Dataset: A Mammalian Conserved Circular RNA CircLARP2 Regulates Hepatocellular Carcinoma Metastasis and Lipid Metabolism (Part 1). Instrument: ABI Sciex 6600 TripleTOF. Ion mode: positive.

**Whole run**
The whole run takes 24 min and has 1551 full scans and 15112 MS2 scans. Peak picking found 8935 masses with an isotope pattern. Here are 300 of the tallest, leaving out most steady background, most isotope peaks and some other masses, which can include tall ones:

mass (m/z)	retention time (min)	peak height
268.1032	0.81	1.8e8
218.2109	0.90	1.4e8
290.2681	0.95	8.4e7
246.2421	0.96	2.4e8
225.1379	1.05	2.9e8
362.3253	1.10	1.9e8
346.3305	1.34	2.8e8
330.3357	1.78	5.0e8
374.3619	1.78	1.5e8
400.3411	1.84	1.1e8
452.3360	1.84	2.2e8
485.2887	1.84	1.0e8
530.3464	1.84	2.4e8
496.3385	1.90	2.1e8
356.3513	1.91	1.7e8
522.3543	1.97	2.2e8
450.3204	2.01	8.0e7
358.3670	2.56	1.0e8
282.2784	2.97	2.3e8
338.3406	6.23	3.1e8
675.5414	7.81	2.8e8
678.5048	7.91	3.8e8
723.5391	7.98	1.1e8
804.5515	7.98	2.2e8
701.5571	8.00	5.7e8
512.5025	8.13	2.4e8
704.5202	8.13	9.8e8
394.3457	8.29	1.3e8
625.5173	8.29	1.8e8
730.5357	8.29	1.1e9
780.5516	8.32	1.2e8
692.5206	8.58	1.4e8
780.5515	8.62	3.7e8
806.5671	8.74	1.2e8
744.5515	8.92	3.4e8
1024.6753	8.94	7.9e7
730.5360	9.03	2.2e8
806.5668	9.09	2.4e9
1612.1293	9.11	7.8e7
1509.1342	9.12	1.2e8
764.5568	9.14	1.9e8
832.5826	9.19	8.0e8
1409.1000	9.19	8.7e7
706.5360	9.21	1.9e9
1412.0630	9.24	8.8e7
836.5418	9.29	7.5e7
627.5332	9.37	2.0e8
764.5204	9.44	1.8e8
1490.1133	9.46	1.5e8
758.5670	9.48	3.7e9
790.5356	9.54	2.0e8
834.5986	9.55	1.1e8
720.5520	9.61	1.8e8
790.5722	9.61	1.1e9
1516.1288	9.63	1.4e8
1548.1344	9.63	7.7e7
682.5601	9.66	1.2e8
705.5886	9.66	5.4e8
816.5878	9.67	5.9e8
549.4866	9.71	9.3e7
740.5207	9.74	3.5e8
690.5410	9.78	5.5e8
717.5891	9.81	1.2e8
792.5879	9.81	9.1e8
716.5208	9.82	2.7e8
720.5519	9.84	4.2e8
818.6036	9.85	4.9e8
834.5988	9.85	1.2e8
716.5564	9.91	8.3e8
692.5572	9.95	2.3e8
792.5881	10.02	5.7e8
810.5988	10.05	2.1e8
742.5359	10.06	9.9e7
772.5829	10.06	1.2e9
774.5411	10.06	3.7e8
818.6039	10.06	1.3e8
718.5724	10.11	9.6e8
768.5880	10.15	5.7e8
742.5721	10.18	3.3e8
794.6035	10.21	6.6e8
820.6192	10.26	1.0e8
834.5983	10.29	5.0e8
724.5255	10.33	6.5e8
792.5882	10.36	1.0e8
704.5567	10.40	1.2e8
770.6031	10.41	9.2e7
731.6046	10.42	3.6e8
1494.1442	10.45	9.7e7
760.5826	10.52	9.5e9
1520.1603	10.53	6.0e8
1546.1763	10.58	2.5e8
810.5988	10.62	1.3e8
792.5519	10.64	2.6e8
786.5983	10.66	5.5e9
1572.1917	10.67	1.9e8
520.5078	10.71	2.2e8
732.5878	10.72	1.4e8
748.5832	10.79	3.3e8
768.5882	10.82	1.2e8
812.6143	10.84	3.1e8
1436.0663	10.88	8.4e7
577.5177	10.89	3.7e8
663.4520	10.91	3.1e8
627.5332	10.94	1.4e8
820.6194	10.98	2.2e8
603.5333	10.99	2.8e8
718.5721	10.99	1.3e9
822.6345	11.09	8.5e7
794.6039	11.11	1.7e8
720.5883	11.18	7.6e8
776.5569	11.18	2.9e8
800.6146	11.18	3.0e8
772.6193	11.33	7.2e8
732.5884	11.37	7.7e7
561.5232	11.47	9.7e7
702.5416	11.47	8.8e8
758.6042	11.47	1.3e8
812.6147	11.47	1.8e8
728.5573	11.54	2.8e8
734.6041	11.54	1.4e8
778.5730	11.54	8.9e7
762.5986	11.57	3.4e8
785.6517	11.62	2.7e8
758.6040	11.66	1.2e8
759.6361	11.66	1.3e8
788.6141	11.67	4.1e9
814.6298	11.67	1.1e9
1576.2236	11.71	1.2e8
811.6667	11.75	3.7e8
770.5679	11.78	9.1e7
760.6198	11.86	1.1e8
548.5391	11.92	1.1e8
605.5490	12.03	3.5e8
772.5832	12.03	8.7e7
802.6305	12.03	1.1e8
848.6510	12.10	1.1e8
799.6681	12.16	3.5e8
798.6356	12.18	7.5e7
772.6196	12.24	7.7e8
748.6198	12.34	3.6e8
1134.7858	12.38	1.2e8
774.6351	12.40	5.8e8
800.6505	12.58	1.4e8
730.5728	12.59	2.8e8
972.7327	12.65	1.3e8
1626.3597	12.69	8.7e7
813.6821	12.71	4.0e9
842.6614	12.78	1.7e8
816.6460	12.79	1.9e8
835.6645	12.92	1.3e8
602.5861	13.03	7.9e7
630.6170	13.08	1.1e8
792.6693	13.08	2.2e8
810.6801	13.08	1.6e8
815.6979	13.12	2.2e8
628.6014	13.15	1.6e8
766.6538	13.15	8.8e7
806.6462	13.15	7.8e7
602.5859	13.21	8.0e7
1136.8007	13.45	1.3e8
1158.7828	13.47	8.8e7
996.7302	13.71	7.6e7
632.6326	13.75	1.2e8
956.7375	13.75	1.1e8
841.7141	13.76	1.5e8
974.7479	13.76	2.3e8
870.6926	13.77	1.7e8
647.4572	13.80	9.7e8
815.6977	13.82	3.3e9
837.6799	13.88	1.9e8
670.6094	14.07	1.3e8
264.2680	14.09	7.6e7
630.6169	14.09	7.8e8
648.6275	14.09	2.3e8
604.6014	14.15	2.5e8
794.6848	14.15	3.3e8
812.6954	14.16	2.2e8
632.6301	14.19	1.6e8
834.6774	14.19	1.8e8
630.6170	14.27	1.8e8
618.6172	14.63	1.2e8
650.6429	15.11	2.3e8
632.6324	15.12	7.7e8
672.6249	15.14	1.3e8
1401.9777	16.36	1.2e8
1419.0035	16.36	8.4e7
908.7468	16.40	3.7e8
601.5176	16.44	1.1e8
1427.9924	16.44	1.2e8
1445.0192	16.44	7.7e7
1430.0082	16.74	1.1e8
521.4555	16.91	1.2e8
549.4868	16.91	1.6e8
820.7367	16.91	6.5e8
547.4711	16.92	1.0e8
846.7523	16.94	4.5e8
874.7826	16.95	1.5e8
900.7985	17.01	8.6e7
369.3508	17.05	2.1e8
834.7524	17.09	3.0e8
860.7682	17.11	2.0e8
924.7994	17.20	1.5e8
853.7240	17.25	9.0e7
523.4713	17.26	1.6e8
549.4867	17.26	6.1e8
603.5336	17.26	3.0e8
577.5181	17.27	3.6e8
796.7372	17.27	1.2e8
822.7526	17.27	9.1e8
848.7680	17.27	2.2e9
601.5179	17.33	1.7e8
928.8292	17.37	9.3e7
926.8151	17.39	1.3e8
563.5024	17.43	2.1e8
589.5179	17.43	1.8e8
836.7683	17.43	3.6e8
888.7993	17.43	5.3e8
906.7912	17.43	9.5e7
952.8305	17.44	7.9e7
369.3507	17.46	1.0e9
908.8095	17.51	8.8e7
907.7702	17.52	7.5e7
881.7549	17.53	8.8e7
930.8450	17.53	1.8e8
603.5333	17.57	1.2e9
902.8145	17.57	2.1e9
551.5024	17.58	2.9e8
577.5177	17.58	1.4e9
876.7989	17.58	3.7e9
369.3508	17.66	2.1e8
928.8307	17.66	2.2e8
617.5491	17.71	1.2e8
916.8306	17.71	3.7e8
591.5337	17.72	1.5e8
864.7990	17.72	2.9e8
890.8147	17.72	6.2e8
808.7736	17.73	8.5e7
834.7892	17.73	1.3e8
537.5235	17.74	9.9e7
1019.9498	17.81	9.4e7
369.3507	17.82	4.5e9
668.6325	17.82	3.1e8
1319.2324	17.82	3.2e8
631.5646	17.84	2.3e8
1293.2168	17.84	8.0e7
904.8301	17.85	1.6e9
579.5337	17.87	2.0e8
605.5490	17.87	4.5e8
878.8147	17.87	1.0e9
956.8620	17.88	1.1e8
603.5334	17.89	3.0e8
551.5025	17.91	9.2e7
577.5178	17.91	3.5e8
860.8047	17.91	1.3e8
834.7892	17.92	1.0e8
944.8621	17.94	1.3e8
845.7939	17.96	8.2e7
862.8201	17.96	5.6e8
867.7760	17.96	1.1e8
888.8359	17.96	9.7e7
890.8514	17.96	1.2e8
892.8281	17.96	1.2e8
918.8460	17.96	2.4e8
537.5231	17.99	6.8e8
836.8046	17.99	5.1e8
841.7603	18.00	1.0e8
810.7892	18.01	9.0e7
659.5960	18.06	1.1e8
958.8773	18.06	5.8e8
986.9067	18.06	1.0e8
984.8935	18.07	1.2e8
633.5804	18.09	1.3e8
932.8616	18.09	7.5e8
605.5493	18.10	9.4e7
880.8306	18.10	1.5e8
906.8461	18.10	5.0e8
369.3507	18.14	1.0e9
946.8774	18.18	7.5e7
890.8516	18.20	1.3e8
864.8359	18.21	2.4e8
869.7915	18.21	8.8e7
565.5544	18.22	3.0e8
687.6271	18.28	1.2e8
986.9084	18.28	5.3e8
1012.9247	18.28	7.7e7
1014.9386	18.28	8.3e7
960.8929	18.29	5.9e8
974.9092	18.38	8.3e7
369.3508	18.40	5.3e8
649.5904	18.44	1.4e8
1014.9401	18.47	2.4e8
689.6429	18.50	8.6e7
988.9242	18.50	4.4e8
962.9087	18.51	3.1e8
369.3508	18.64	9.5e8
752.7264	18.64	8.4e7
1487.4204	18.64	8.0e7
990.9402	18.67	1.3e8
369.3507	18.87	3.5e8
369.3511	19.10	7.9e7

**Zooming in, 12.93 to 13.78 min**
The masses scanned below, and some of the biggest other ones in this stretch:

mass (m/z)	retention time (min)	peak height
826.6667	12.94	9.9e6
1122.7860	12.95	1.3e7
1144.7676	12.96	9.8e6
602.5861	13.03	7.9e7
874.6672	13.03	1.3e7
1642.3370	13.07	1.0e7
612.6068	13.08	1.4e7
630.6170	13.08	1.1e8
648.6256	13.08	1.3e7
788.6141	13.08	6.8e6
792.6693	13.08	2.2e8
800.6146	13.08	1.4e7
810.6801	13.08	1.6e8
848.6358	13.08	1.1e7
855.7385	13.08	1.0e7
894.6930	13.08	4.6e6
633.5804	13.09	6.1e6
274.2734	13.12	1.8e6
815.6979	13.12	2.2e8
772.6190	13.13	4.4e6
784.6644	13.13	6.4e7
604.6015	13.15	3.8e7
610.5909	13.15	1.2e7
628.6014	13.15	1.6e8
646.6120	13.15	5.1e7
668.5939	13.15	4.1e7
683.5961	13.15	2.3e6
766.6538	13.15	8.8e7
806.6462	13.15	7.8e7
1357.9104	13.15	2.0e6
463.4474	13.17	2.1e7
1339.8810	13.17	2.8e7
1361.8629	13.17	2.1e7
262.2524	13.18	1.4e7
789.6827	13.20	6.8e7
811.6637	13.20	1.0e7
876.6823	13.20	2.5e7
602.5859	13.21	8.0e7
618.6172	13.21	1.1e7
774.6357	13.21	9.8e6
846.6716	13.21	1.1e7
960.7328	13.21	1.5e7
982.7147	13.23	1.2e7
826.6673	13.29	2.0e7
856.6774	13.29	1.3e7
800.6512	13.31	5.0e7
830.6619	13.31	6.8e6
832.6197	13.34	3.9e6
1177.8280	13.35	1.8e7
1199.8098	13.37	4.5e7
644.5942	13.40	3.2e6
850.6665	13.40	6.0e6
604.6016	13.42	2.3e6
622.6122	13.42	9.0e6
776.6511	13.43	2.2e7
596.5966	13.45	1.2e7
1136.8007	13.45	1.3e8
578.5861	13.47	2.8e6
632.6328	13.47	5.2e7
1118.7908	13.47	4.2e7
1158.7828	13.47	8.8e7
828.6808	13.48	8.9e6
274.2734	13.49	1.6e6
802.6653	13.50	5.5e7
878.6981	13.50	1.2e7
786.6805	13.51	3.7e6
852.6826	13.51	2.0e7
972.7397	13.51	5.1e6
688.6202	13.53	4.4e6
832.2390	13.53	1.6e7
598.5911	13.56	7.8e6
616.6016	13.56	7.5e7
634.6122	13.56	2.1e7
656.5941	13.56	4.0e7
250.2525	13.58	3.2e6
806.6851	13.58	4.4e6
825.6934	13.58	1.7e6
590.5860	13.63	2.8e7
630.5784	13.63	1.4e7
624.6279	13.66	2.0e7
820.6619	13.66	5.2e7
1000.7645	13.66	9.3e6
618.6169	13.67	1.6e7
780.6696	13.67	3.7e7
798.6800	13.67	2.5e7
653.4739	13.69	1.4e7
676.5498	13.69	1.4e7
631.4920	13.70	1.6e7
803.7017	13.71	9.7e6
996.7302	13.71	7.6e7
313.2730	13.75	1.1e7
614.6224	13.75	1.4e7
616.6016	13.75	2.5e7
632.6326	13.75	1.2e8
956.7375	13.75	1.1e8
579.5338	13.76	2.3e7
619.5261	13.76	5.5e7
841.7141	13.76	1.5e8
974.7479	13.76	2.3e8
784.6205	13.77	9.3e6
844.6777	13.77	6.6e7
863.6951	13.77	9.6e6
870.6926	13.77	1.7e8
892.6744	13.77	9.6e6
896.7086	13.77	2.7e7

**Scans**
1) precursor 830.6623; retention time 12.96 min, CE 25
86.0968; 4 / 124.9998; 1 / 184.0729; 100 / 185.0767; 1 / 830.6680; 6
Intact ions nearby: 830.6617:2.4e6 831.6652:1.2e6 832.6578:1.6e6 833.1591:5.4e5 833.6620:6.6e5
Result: The ion is C47H93NO8P+. Confidence 1.00. Likely class: Glycerophospholipids.
Peak formulas, by exact mass: 830.6680 = C47H93NO8P+ precursor; 184.0729 = C5H15NO4P+

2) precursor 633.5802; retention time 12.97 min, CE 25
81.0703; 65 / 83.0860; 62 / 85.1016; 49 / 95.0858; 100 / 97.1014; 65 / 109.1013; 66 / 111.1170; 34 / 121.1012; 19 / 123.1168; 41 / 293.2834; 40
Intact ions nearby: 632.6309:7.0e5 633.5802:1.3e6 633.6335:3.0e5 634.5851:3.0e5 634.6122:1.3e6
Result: The ion is C41H77O4+. Confidence 0.94. Likely class: Glycerolipids.
Peak formulas, by exact mass: 293.2834 = C20H37O+; 123.1168 = C9H15+; 121.1012 = C9H13+; 111.1170 = C8H15+; 109.1013 = C8H13+; 97.1014 = C7H13+; 95.0858 = C7H11+; 85.1016 = C6H13+; 83.0860 = C6H11+; 81.0703 = C6H9+

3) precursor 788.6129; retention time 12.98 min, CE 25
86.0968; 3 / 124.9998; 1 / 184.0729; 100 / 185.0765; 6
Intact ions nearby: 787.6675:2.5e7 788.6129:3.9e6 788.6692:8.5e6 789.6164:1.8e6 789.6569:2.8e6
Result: C44H87NO8P+; most likely C44H86NO8P as [M+H]+. No structure assigned. Confidence 0.99. Likely class: Glycerophospholipids.
Peak formulas, by exact mass: 184.0729 = C5H15NO4P+

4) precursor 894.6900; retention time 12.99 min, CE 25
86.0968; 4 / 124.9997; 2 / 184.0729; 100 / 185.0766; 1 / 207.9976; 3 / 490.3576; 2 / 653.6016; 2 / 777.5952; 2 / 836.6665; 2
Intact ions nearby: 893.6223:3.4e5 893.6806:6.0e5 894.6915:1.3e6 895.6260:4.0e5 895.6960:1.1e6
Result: PC 44:4, C52H96NO8P, [M+H]+; phosphatidylcholine by its class-specific fragments.
Peak formulas, by exact mass: 184.0729 = C5H15NO4P+; 86.0968 = C5H12N+

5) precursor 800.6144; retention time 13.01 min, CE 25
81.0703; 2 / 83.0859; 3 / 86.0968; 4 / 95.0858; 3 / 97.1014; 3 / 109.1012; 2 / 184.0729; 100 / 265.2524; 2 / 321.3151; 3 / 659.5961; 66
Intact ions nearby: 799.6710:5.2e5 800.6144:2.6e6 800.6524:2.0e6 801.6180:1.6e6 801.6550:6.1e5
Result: The ion is C45H87NO8P+. Confidence 0.98. Likely class: Glycerophospholipids.
Peak formulas, by exact mass: 659.5961 = C43H79O4+; 184.0729 = C5H15NO4P+

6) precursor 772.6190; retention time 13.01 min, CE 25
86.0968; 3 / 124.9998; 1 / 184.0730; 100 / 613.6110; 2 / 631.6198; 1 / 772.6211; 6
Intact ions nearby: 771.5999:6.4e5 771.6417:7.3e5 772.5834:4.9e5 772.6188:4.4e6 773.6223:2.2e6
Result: ether phosphatidylcholine; PC O-36:2; C44H86NO7P; [M+H]+.
Peak formulas, by exact mass: 772.6211 = C44H87NO7P+ precursor; 184.0730 = C5H15NO4P+

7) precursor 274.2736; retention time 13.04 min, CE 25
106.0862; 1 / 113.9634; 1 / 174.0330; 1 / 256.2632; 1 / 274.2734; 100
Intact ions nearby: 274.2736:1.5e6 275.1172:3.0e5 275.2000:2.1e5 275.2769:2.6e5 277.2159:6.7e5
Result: The ion is C16H36NO2+. Confidence 1.00.
Peak formulas, by exact mass: 274.2734 = C16H36NO2+ precursor; 256.2632 = C16H34NO+ loss of H2O; 106.0862 = C4H12NO2+

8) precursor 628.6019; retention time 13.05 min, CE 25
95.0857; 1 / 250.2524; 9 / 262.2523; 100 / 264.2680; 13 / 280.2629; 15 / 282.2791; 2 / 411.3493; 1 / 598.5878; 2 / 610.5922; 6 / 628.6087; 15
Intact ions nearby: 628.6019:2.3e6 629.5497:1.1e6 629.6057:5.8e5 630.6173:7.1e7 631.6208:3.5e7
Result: The ion is C42H78NO2+. Confidence 1.00.
Peak formulas, by exact mass: 628.6087 = C42H78NO2+ precursor; 610.5922 = C42H76NO+ loss of H2O; 280.2629 = C18H34NO+; 264.2680 = C18H34N+; 262.2523 = C18H32N+; 250.2524 = C17H32N+

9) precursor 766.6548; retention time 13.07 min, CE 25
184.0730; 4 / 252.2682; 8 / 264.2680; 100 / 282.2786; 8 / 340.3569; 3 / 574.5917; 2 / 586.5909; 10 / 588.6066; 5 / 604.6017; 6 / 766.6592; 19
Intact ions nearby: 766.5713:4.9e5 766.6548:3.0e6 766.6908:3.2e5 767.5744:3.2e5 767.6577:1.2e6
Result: C46H88NO7+; most likely C46H89NO8 as [M+H-H2O]+. No structure assigned. Confidence 0.99. Likely class: Sphingolipids.
Peak formulas, by exact mass: 766.6592 = C46H88NO7+ precursor; 604.6017 = C40H78NO2+; 588.6066 = C40H78NO+; 586.5909 = C40H76NO+; 282.2786 = C18H36NO+; 264.2680 = C18H34N+; 252.2682 = C17H34N+

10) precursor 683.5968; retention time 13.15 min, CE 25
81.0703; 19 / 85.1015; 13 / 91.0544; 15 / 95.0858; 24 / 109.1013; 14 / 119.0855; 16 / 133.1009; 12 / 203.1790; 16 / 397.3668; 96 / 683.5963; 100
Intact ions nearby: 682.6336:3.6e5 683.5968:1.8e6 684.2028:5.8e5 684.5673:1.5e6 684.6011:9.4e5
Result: Candidate ion formulas, none certain: C45H79O4+, score 0.84. The first would be C45H78O4 as [M+H]+. If C45H79O4+: peaks explained: 397.3668 C25H49O3+, 203.1790 C15H23+, 133.1009 C10H13+, 119.0855 C9H11+, 109.1013 C8H13+, 95.0858 C7H11+, 91.0544 C7H7+, 85.1015 C6H13+, 81.0703 C6H9+.

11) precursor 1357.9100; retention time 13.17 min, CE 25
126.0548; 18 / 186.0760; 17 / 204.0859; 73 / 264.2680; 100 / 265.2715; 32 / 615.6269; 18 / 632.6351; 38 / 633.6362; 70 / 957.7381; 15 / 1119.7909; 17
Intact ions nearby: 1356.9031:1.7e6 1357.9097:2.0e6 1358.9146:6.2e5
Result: [M+NH4]+ of C68H126N2O23; a weak lead is CCCCCCCCCCCCCC=CC(O)C(COC1OC(CO)C(OC2OC(CO)C(O)C(OC3OC(CO)C(OC4OC(CO)C(O)C(O)C4O)C(O)C3NC(C)=O)C2O)C(O)C1O)NC(=O)CCCCCCCCCCCCCCCCCCCCCCC or something close to it. What was isolated is the M+1 isotope of that ion. Confidence 0.51.

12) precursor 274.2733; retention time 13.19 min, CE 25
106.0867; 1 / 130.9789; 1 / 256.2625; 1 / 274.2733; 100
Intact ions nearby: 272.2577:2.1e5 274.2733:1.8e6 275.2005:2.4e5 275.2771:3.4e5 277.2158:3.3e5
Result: The ion is C16H36NO2+.

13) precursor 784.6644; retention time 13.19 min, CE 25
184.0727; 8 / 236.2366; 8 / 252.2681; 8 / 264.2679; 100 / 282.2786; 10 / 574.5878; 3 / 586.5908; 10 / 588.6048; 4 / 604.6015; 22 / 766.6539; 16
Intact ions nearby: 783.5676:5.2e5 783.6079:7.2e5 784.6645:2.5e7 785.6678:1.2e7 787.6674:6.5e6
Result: Comes out with scan 9, and the two masses fit one molecule, C46H89NO8, as [M+H-H2O]+ there and [M+H]+ here. Lipid: HexCer 18:1;O2/22:0 (C46H89NO8, [M+H]+).
Peak formulas, by exact mass: 766.6539 = C46H88NO7+ loss of H2O; 604.6015 = C40H78NO2+; 586.5908 = C40H76NO+; 282.2786 = C18H36NO+; 264.2679 = C18H34N+; 252.2681 = C17H34N+; 236.2366 = C16H30N+

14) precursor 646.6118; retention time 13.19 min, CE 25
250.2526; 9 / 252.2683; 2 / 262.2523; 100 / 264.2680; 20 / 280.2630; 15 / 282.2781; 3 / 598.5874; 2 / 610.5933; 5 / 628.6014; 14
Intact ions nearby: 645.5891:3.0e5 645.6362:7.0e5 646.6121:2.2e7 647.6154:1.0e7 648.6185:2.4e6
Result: [M+H]+ of Cer 42:3;O2, C42H79NO3. Confidence 0.99.
Peak formulas, by exact mass: 628.6014 = C42H78NO2+ loss of H2O; 610.5933 = C42H76NO+ loss of 2 H2O; 280.2630 = C18H34NO+; 264.2680 = C18H34N+; 262.2523 = C18H32N+; 250.2526 = C17H32N+

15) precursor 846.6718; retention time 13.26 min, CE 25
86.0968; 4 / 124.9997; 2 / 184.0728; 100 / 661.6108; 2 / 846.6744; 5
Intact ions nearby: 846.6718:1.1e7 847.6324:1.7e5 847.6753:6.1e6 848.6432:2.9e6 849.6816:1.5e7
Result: The ion is C49H94NNaO6P+. Another ion of the same compound would help confirm this. Confidence 0.90.

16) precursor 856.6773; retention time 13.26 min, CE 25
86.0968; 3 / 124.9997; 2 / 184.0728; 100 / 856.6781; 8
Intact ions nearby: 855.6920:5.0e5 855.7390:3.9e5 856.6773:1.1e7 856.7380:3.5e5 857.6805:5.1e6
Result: C49H95NO8P+; most likely C49H94NO8P as [M+H]+. No structure assigned. Confidence 0.99. Likely class: Glycerophospholipids.
Peak formulas, by exact mass: 856.6781 = C49H95NO8P+ precursor; 184.0728 = C5H15NO4P+

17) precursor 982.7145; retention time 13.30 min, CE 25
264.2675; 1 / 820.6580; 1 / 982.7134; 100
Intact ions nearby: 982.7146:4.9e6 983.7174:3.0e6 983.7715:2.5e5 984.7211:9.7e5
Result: The ion is C53H101NNaO13+. Another ion of the same compound would help confirm this.

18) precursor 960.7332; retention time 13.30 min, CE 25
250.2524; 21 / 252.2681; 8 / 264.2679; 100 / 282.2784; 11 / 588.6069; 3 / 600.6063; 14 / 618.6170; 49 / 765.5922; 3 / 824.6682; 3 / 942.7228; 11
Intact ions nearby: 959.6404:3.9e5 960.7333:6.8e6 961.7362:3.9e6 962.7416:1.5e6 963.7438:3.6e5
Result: C53H102NO13+; most likely C53H101NO13 as [M+H]+. No structure assigned. Confidence 1.00. Likely class: Sphingolipids.
Peak formulas, by exact mass: 942.7228 = C53H100NO12+ loss of H2O; 618.6170 = C41H80NO2+; 600.6063 = C41H78NO+; 282.2784 = C18H36NO+; 264.2679 = C18H34N+; 252.2681 = C17H34N+; 250.2524 = C17H32N+

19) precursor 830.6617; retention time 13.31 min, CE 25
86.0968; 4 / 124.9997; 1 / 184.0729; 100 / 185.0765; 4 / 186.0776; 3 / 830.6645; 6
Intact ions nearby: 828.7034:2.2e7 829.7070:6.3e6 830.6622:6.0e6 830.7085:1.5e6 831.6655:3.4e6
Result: phosphatidylcholine; PC 39:1; C47H92NO8P; [M+H]+.
Peak formulas, by exact mass: 830.6645 = C47H93NO8P+ precursor; 184.0729 = C5H15NO4P+

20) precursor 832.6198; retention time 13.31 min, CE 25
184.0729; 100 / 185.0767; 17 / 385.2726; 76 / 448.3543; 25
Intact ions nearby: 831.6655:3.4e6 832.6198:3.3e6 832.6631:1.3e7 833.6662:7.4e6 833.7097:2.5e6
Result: The ion is C49H87NO7P+. Confidence 0.96. Likely class: Glycerophospholipids.
Peak formulas, by exact mass: 448.3543 = C24H51NO4P+; 385.2726 = C18H42O6P+; 184.0729 = C5H15NO4P+

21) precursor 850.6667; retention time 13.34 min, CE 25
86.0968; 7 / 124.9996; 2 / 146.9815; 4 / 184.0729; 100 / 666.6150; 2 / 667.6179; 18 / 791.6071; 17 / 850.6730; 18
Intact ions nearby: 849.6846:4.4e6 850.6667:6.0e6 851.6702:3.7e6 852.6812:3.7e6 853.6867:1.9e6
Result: [M+H]+ of PC O-42:5, C50H92NO7P. Confidence 0.95.
Peak formulas, by exact mass: 850.6730 = C50H93NO7P+ precursor; 184.0729 = C5H15NO4P+; 86.0968 = C5H12N+

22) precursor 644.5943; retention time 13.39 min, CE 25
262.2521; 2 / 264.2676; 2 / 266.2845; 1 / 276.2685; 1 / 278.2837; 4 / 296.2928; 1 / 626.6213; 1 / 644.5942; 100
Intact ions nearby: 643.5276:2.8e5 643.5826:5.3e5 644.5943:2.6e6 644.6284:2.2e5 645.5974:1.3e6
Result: [M+Na]+ of Cer 40:1;O2, C40H79NO3. Another ion of the same compound would help confirm this. Confidence 0.92.
Peak formulas, by exact mass: 644.5942 = C40H79NNaO3+ precursor; 278.2837 = C19H36N+; 276.2685 = C19H34N+; 266.2845 = C18H36N+

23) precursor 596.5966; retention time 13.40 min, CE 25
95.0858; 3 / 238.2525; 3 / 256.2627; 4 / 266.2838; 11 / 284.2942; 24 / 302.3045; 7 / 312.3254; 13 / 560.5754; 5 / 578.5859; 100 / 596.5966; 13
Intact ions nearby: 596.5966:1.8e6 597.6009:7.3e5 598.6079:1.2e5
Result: Lipid Cer 38:0;O2 (C38H77NO3, [M+H]+), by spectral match.
Peak formulas, by exact mass: 596.5966 = C38H78NO3+ precursor; 578.5859 = C38H76NO2+ loss of H2O; 560.5754 = C38H74NO+ loss of 2 H2O; 312.3254 = C20H42NO+; 284.2942 = C18H38NO+; 266.2838 = C18H36N+; 238.2525 = C16H32N+; 95.0858 = C7H11+

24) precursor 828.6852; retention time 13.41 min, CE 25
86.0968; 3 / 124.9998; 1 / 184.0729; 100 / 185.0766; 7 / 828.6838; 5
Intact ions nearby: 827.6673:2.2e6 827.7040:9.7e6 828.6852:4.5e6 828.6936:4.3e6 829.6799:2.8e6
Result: C48H95NO7P+; most likely C48H94NO7P as [M+H]+. No structure assigned. A better scan would help confirm this. Confidence 0.73.
Peak formulas, by exact mass: 828.6838 = C48H95NO7P+ precursor; 184.0729 = C5H15NO4P+

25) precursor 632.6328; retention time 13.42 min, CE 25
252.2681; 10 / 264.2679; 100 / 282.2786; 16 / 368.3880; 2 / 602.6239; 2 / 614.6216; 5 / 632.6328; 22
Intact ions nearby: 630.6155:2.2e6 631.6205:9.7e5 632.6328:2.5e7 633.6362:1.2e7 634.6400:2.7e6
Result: The ion is C42H82NO2+. Confidence 1.00.
Peak formulas, by exact mass: 632.6328 = C42H82NO2+ precursor; 282.2786 = C18H36NO+; 264.2679 = C18H34N+; 252.2681 = C17H34N+

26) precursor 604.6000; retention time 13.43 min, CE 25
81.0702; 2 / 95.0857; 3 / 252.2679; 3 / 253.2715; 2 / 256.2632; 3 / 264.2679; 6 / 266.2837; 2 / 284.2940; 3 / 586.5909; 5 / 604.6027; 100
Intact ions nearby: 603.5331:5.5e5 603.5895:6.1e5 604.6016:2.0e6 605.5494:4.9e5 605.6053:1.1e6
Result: The ion is C40H78NO2+. Confidence 0.99.
Peak formulas, by exact mass: 604.6027 = C40H78NO2+ precursor; 586.5909 = C40H76NO+ loss of H2O; 284.2940 = C18H38NO+; 266.2837 = C18H36N+; 264.2679 = C18H34N+; 256.2632 = C16H34NO+; 252.2679 = C17H34N+; 95.0857 = C7H11+; 81.0702 = C6H9+

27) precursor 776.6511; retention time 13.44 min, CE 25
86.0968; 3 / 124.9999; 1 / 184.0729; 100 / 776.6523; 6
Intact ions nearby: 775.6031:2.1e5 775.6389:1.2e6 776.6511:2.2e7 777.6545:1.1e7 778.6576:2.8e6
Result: C44H91NO7P+; most likely C44H90NO7P as [M+H]+. No structure assigned. Confidence 0.99. Likely class: Glycerophospholipids.
Peak formulas, by exact mass: 776.6523 = C44H91NO7P+ precursor; 184.0729 = C5H15NO4P+

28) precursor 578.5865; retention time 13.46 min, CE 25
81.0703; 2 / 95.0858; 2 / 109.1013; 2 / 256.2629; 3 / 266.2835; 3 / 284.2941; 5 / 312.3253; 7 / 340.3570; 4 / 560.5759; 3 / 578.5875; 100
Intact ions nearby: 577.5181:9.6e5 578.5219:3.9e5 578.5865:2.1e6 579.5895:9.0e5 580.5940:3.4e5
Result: Appears at about the same time as scan 23, and together they fit one molecule, C38H77NO3, as [M+H]+ there and [M+H-H2O]+ here. The ion is then C38H76NO2+.
Peak formulas, by exact mass: 578.5875 = C38H76NO2+ precursor; 560.5759 = C38H74NO+ loss of H2O; 340.3570 = C22H46NO+; 312.3253 = C20H42NO+; 284.2941 = C18H38NO+; 266.2835 = C18H36N+; 256.2629 = C16H34NO+; 109.1013 = C8H13+; 95.0858 = C7H11+; 81.0703 = C6H9+

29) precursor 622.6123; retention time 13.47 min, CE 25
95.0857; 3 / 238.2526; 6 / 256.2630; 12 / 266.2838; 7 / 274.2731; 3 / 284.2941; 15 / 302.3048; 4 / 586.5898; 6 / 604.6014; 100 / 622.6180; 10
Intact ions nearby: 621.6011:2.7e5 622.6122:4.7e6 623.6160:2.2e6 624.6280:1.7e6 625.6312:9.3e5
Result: Appears at about the same time as scan 22, and together they fit one molecule, C40H79NO3, as [M+Na]+ there and [M+H]+ here. The ion is then C40H80NO3+.
Peak formulas, by exact mass: 622.6180 = C40H80NO3+ precursor; 604.6014 = C40H78NO2+ loss of H2O; 302.3048 = C18H40NO2+; 284.2941 = C18H38NO+; 266.2838 = C18H36N+; 256.2630 = C16H34NO+; 238.2526 = C16H32N+

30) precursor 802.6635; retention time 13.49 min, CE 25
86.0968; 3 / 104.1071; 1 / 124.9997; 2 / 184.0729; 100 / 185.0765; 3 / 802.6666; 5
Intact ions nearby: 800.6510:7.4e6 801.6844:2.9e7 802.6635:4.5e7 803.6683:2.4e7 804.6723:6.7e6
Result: Level 3: PC O-38:1 | C46H92NO7P | [M+H]+.
Peak formulas, by exact mass: 802.6666 = C46H93NO7P+ precursor; 184.0729 = C5H15NO4P+

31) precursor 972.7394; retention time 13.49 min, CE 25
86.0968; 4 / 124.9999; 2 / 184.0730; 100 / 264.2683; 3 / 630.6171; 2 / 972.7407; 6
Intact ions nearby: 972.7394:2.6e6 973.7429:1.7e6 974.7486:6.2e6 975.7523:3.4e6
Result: C58H103NO8P+; most likely C58H102NO8P as [M+H]+. No structure assigned. Confidence 1.00.
Peak formulas, by exact mass: 972.7407 = C58H103NO8P+ precursor; 184.0730 = C5H15NO4P+; 86.0968 = C5H12N+

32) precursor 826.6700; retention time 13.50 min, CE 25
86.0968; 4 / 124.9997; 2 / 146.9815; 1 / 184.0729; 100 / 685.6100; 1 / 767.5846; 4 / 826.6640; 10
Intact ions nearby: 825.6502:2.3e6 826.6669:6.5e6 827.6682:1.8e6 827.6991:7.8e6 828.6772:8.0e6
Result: Level 3: PC O-40:3 | C48H92NO7P | [M+H]+. Sum composition; the individual chains are not resolved.
Peak formulas, by exact mass: 826.6640 = C48H93NO7P+ precursor; 184.0729 = C5H15NO4P+; 86.0968 = C5H12N+

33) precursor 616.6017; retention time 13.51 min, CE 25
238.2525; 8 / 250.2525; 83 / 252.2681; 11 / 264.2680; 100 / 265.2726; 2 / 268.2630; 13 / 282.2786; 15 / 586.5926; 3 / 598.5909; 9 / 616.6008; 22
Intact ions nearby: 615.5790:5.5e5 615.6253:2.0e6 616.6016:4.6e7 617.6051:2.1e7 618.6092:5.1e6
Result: The ion is C41H78NO2+. Confidence 0.99. Likely class: Sphingolipids.
Peak formulas, by exact mass: 616.6008 = C41H78NO2+ precursor; 598.5909 = C41H76NO+ loss of H2O; 282.2786 = C18H36NO+; 268.2630 = C17H34NO+; 264.2680 = C18H34N+; 252.2681 = C17H34N+; 250.2525 = C17H32N+; 238.2525 = C16H32N+

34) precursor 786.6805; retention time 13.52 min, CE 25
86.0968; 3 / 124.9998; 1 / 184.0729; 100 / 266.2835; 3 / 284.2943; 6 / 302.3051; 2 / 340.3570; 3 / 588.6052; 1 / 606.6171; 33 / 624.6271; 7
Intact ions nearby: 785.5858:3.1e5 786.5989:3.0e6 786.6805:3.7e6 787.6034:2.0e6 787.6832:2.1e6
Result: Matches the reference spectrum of HexCer 40:0;O2: C46H91NO8, ion [M+H]+. Belongs to hexosylceramide.
Peak formulas, by exact mass: 606.6171 = C40H80NO2+; 340.3570 = C22H46NO+; 302.3051 = C18H40NO2+; 284.2943 = C18H38NO+; 266.2835 = C18H36N+

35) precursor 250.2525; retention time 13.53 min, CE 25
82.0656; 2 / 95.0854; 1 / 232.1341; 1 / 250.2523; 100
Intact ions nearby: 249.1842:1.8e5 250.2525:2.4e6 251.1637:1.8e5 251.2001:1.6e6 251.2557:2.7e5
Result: Comes out with scan 33, whose fragments include this mass, so it may be a piece formed before the scan. Without that clue: The ion is C17H32N+. Possibly formed in the source. Confidence 0.97.
Peak formulas, by exact mass: 250.2523 = C17H32N+ precursor; 95.0854 = C7H11+; 82.0656 = C5H8N+

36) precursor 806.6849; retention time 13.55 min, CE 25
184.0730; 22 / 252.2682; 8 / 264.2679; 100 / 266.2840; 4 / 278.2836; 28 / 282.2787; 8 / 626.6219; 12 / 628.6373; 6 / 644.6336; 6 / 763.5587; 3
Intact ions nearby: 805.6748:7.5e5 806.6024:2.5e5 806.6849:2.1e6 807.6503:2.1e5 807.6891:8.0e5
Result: C49H92NO7+; most likely C49H93NO8 as [M+H-H2O]+. No structure assigned. Confidence 0.92.
Peak formulas, by exact mass: 644.6336 = C43H82NO2+; 282.2787 = C18H36NO+; 278.2836 = C19H36N+; 264.2679 = C18H34N+; 252.2682 = C17H34N+

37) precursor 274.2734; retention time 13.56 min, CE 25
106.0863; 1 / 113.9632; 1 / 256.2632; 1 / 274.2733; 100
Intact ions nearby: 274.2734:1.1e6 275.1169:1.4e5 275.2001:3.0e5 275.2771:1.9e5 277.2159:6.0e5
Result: The ion is C16H36NO2+. Confidence 1.00.
Peak formulas, by exact mass: 274.2733 = C16H36NO2+ precursor; 256.2632 = C16H34NO+ loss of H2O; 106.0863 = C4H12NO2+

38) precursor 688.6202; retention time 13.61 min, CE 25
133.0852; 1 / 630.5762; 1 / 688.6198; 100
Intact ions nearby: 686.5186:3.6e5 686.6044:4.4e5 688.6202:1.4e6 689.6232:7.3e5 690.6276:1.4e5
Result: The ion is C42H83NNaO4+. Another ion of the same compound would help confirm this.

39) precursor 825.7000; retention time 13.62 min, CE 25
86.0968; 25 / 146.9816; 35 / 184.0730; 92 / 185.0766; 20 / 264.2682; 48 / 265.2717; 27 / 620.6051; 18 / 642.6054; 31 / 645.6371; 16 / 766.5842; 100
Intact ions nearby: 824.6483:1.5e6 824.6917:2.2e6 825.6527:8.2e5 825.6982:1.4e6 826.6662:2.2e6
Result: Neutral losses: C6H12O6 to 645.6371. By mass alone: 86.0968 C5H12N+.

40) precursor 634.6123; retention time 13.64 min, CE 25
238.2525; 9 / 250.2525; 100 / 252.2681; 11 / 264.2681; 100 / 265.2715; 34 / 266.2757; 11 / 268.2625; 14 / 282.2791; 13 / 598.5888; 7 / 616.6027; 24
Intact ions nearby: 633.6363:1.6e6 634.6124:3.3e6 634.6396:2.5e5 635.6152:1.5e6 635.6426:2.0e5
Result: Lipid: Cer 41:2;O2 (C41H79NO3, [M+H]+).
Peak formulas, by exact mass: 616.6027 = C41H78NO2+ loss of H2O; 282.2791 = C18H36NO+; 264.2681 = C18H34N+; 252.2681 = C17H34N+; 250.2525 = C17H32N+; 238.2525 = C16H32N+

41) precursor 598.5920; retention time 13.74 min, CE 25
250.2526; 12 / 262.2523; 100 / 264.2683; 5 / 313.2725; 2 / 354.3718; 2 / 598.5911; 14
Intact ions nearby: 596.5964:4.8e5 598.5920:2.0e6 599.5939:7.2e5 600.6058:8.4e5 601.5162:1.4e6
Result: Comes out with scan 40, and together they fit one molecule, C41H79NO3, as [M+H]+ there and [M+H-2H2O]+ here. That would make the ion C41H76NO+.
Peak formulas, by exact mass: 598.5911 = C41H76NO+ precursor; 264.2683 = C18H34N+; 262.2523 = C18H32N+; 250.2526 = C17H32N+

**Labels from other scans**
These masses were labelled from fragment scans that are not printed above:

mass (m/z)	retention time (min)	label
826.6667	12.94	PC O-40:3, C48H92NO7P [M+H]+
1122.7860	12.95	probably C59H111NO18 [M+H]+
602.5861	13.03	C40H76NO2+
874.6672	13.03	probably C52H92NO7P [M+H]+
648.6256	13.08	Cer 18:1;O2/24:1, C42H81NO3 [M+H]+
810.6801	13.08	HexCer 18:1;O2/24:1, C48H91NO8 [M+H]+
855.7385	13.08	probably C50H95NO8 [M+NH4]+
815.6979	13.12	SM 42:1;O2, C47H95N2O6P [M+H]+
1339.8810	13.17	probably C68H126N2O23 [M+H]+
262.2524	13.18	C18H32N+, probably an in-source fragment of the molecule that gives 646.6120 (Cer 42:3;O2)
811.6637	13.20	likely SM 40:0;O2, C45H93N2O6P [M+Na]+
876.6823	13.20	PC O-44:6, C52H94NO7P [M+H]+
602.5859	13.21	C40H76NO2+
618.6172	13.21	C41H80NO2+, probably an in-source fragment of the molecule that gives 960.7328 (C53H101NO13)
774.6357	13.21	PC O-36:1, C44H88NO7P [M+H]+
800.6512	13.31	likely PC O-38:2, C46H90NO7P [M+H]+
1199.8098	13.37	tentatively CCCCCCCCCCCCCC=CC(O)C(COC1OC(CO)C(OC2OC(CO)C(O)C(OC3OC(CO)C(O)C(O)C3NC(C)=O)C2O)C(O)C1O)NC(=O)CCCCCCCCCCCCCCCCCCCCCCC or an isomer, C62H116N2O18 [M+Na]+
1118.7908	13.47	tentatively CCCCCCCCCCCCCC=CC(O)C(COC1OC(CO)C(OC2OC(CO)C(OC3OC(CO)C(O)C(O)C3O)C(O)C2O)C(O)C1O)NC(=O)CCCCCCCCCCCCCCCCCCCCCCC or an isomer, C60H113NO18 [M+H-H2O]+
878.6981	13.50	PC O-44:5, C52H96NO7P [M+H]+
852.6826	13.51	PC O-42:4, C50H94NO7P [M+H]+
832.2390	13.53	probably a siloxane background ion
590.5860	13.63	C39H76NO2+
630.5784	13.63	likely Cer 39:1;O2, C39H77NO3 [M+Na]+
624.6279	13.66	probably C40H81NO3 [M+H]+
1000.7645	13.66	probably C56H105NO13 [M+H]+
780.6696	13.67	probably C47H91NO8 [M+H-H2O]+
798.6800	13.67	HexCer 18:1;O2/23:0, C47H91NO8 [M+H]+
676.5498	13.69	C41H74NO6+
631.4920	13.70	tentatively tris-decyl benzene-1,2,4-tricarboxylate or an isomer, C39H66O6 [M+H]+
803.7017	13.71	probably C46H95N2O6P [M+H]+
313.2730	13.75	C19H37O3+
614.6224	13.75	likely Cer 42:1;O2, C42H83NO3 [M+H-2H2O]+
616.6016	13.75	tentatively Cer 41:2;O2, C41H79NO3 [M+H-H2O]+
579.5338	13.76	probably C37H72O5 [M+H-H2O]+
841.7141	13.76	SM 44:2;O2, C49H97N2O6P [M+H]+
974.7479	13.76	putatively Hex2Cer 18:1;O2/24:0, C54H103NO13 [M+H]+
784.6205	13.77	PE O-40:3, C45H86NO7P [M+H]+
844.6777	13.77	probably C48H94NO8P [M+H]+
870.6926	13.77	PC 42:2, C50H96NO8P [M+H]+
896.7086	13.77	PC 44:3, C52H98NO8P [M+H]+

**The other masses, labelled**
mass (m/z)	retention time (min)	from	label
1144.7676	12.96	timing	probably [M+Na]+ of the molecule that gives 1122.7860 (C59H111NO18)
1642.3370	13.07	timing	probably [2M+Na]+ of the molecule that gives 810.6801 (HexCer 18:1;O2/24:1)
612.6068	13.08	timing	probably [M+H-2H2O]+ of the molecule that gives 648.6256 (Cer 18:1;O2/24:1)
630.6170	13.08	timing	probably [M+H-H2O]+ of the molecule that gives 648.6256 (Cer 18:1;O2/24:1)
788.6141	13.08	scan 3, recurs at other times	probably C44H86NO8P [M+H]+ (perhaps background, or a peak's tail)
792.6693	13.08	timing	probably [M+H-H2O]+ of the molecule that gives 810.6801 (HexCer 18:1;O2/24:1)
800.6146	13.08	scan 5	C45H87NO8P+
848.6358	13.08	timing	probably [M+K]+ of the molecule that gives 810.6801 (HexCer 18:1;O2/24:1)
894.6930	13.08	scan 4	PC 44:4, C52H96NO8P [M+H]+
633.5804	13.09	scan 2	C41H77O4+
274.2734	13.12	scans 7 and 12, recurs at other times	C16H36NO2+ (perhaps background, or a peak's tail)
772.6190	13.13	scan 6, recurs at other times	PC O-36:2, C44H86NO7P [M+H]+ (perhaps background, or a peak's tail)
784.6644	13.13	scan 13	HexCer 18:1;O2/22:0, C46H89NO8 [M+H]+
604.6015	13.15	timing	probably an in-source fragment of the molecule that gives 784.6644 (HexCer 18:1;O2/22:0)
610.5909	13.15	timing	probably [M+H-2H2O]+ of the molecule that gives 646.6120 (Cer 42:3;O2)
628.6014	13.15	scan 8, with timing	probably [M+H-H2O]+ of the molecule that gives 646.6120 (Cer 42:3;O2)
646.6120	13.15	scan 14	Cer 42:3;O2, C42H79NO3 [M+H]+
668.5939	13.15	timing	probably [M+Na]+ of the molecule that gives 646.6120 (Cer 42:3;O2)
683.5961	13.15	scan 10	unlabelled
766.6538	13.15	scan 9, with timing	probably [M+H-H2O]+ of the molecule that gives 784.6644 (HexCer 18:1;O2/22:0)
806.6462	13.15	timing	probably [M+Na]+ of the molecule that gives 784.6644 (HexCer 18:1;O2/22:0)
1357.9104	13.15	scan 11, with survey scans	probably an isotope peak of 1356.9076
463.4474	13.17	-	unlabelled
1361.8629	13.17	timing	probably [M+Na]+ of the molecule that gives 1339.8810 (C68H126N2O23)
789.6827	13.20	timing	probably [M+H]+ of the molecule that gives 811.6637 (likely SM 40:0;O2)
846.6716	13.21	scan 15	probably C49H94NNaO6P+
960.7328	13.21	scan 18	probably C53H101NO13 [M+H]+
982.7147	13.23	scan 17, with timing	probably [M+Na]+ of the molecule that gives 960.7328 (C53H101NO13)
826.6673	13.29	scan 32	PC O-40:3, C48H92NO7P [M+H]+
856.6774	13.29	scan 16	probably C49H94NO8P [M+H]+
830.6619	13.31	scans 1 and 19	PC 39:1, C47H92NO8P [M+H]+
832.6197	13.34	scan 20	C49H87NO7P+
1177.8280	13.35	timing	probably [M+H]+ of the molecule that gives 1199.8098 (C62H116N2O18)
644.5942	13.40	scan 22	likely Cer 40:1;O2, C40H79NO3 [M+Na]+
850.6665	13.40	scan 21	PC O-42:5, C50H92NO7P [M+H]+
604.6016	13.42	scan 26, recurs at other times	C40H78NO2+ (perhaps background, or a peak's tail)
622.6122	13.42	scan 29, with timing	probably [M+H]+ of the molecule that gives 644.5942 (likely Cer 40:1;O2)
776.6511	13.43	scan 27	probably C44H90NO7P [M+H]+
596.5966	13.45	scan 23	putatively Cer 38:0;O2, C38H77NO3 [M+H]+
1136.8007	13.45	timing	probably [M+H]+ of the molecule that gives 1118.7908 (C60H113NO18)
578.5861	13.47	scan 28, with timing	probably [M+H-H2O]+ of the molecule that gives 596.5966 (putatively Cer 38:0;O2)
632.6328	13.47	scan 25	C42H82NO2+
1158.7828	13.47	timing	probably [M+Na]+ of the molecule that gives 1118.7908 (C60H113NO18)
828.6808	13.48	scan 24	probably C48H94NO7P [M+H]+
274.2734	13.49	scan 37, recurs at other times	C16H36NO2+ (perhaps background, or a peak's tail)
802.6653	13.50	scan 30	PC O-38:1, C46H92NO7P [M+H]+
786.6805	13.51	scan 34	putatively HexCer 40:0;O2, C46H91NO8 [M+H]+
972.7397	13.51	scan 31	probably C58H102NO8P [M+H]+
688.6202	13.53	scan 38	probably C42H83NNaO4+
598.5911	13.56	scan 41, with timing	probably [M+H-2H2O]+ of the molecule that gives 634.6122 (Cer 41:2;O2)
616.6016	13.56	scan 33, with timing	probably [M+H-H2O]+ of the molecule that gives 634.6122 (Cer 41:2;O2)
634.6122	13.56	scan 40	Cer 41:2;O2, C41H79NO3 [M+H]+
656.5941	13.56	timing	probably [M+Na]+ of the molecule that gives 634.6122 (Cer 41:2;O2)
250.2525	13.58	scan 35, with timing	C17H32N+, probably an in-source fragment of the molecule that gives 634.6122 (Cer 41:2;O2)
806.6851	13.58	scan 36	probably C49H93NO8 [M+H-H2O]+
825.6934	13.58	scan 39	unlabelled
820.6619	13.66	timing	probably [M+Na]+ of the molecule that gives 798.6800 (HexCer 18:1;O2/23:0)
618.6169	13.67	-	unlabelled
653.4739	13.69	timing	probably [M+Na]+ of the molecule that gives 631.4920 (tentatively tris-decyl benzene-1,2,4-tricarboxylate or an isomer)
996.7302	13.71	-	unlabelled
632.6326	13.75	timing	probably [M+H-H2O]+ of the molecule that gives 614.6224 (likely Cer 42:1;O2)
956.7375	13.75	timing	probably [M+H-H2O]+ of the molecule that gives 974.7479 (putatively Hex2Cer 18:1;O2/24:0)
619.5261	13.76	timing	probably [M+Na]+ of the molecule that gives 579.5338 (C37H72O5)
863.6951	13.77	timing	probably [M+Na]+ of the molecule that gives 841.7141 (SM 44:2;O2)
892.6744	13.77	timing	probably [M+Na]+ of the molecule that gives 870.6926 (PC 42:2)

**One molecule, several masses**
- At 12.95 min, 2 masses probably come from one molecule, C59H111NO18: 1122.7860 [M+H]+ and 1144.7676 [M+Na]+.
- At 13.08 min, 4 masses probably come from one molecule, HexCer 18:1;O2/24:1 (C48H91NO8): 810.6801 [M+H]+, 848.6358 [M+K]+, 792.6693 [M+H-H2O]+ and 1642.3370 [2M+Na]+.
- At 13.08 min, 3 masses probably come from one molecule, Cer 18:1;O2/24:1 (C42H81NO3): 648.6256 [M+H]+, 630.6170 [M+H-H2O]+ and 612.6068 [M+H-2H2O]+.
- At 13.13 min, 4 masses probably come from one molecule, HexCer 18:1;O2/22:0 (C46H89NO8): 784.6644 [M+H]+, 806.6462 [M+Na]+, 766.6538 [M+H-H2O]+ and 604.6015 fragment.
- At 13.15 min, 5 masses probably come from one molecule, Cer 42:3;O2 (C42H79NO3): 646.6120 [M+H]+, 668.5939 [M+Na]+, 628.6014 [M+H-H2O]+, 610.5909 [M+H-2H2O]+ and 262.2524 fragment.
- At 13.17 min, 2 masses probably come from one molecule, C68H126N2O23: 1339.8810 [M+H]+ and 1361.8629 [M+Na]+.
- At 13.20 min, 2 masses probably come from one molecule, likely SM 40:0;O2 (C45H93N2O6P): 811.6637 [M+Na]+ and 789.6827 [M+H]+.
- At 13.21 min, 3 masses probably come from one molecule, C53H101NO13: 960.7328 [M+H]+, 982.7147 [M+Na]+ and 618.6172 fragment.
- At 13.37 min, 2 masses probably come from one molecule, tentatively CCCCCCCCCCCCCC=CC(O)C(COC1OC(CO)C(OC2OC(CO)C(O)C(OC3OC(CO)C(O)C(O)C3NC(C)=O)C2O)C(O)C1O)NC(=O)CCCCCCCCCCCCCCCCCCCCCCC or an isomer (C62H116N2O18): 1199.8098 [M+Na]+ and 1177.8280 [M+H]+.
- At 13.40 min, 2 masses probably come from one molecule, likely Cer 40:1;O2 (C40H79NO3): 644.5942 [M+Na]+ and 622.6122 [M+H]+.
- At 13.45 min, 2 masses probably come from one molecule, putatively Cer 38:0;O2 (C38H77NO3): 596.5966 [M+H]+ and 578.5861 [M+H-H2O]+.
- At 13.47 min, 3 masses probably come from one molecule, tentatively CCCCCCCCCCCCCC=CC(O)C(COC1OC(CO)C(OC2OC(CO)C(OC3OC(CO)C(O)C(O)C3O)C(O)C2O)C(O)C1O)NC(=O)CCCCCCCCCCCCCCCCCCCCCCC or an isomer (C60H113NO18): 1118.7908 [M+H-H2O]+, 1136.8007 [M+H]+ and 1158.7828 [M+Na]+.
- At 13.56 min, 5 masses probably come from one molecule, Cer 41:2;O2 (C41H79NO3): 634.6122 [M+H]+, 656.5941 [M+Na]+, 616.6016 [M+H-H2O]+, 598.5911 [M+H-2H2O]+ and 250.2525 fragment.
- At 13.67 min, 2 masses probably come from one molecule, HexCer 18:1;O2/23:0 (C47H91NO8): 798.6800 [M+H]+ and 820.6619 [M+Na]+.
- At 13.70 min, 2 masses probably come from one molecule, tentatively tris-decyl benzene-1,2,4-tricarboxylate or an isomer (C39H66O6): 631.4920 [M+H]+ and 653.4739 [M+Na]+.
- At 13.75 min, 2 masses probably come from one molecule, likely Cer 42:1;O2 (C42H83NO3): 614.6224 [M+H-2H2O]+ and 632.6326 [M+H-H2O]+.
- At 13.76 min, 2 masses probably come from one molecule, putatively Hex2Cer 18:1;O2/24:0 (C54H103NO13): 974.7479 [M+H]+ and 956.7375 [M+H-H2O]+.
- At 13.76 min, 2 masses probably come from one molecule, SM 44:2;O2 (C49H97N2O6P): 841.7141 [M+H]+ and 863.6951 [M+Na]+.
- At 13.76 min, 2 masses probably come from one molecule, C37H72O5: 579.5338 [M+H-H2O]+ and 619.5261 [M+Na]+.
- At 13.77 min, 2 masses probably come from one molecule, PC 42:2 (C50H96NO8P): 870.6926 [M+H]+ and 892.6744 [M+Na]+.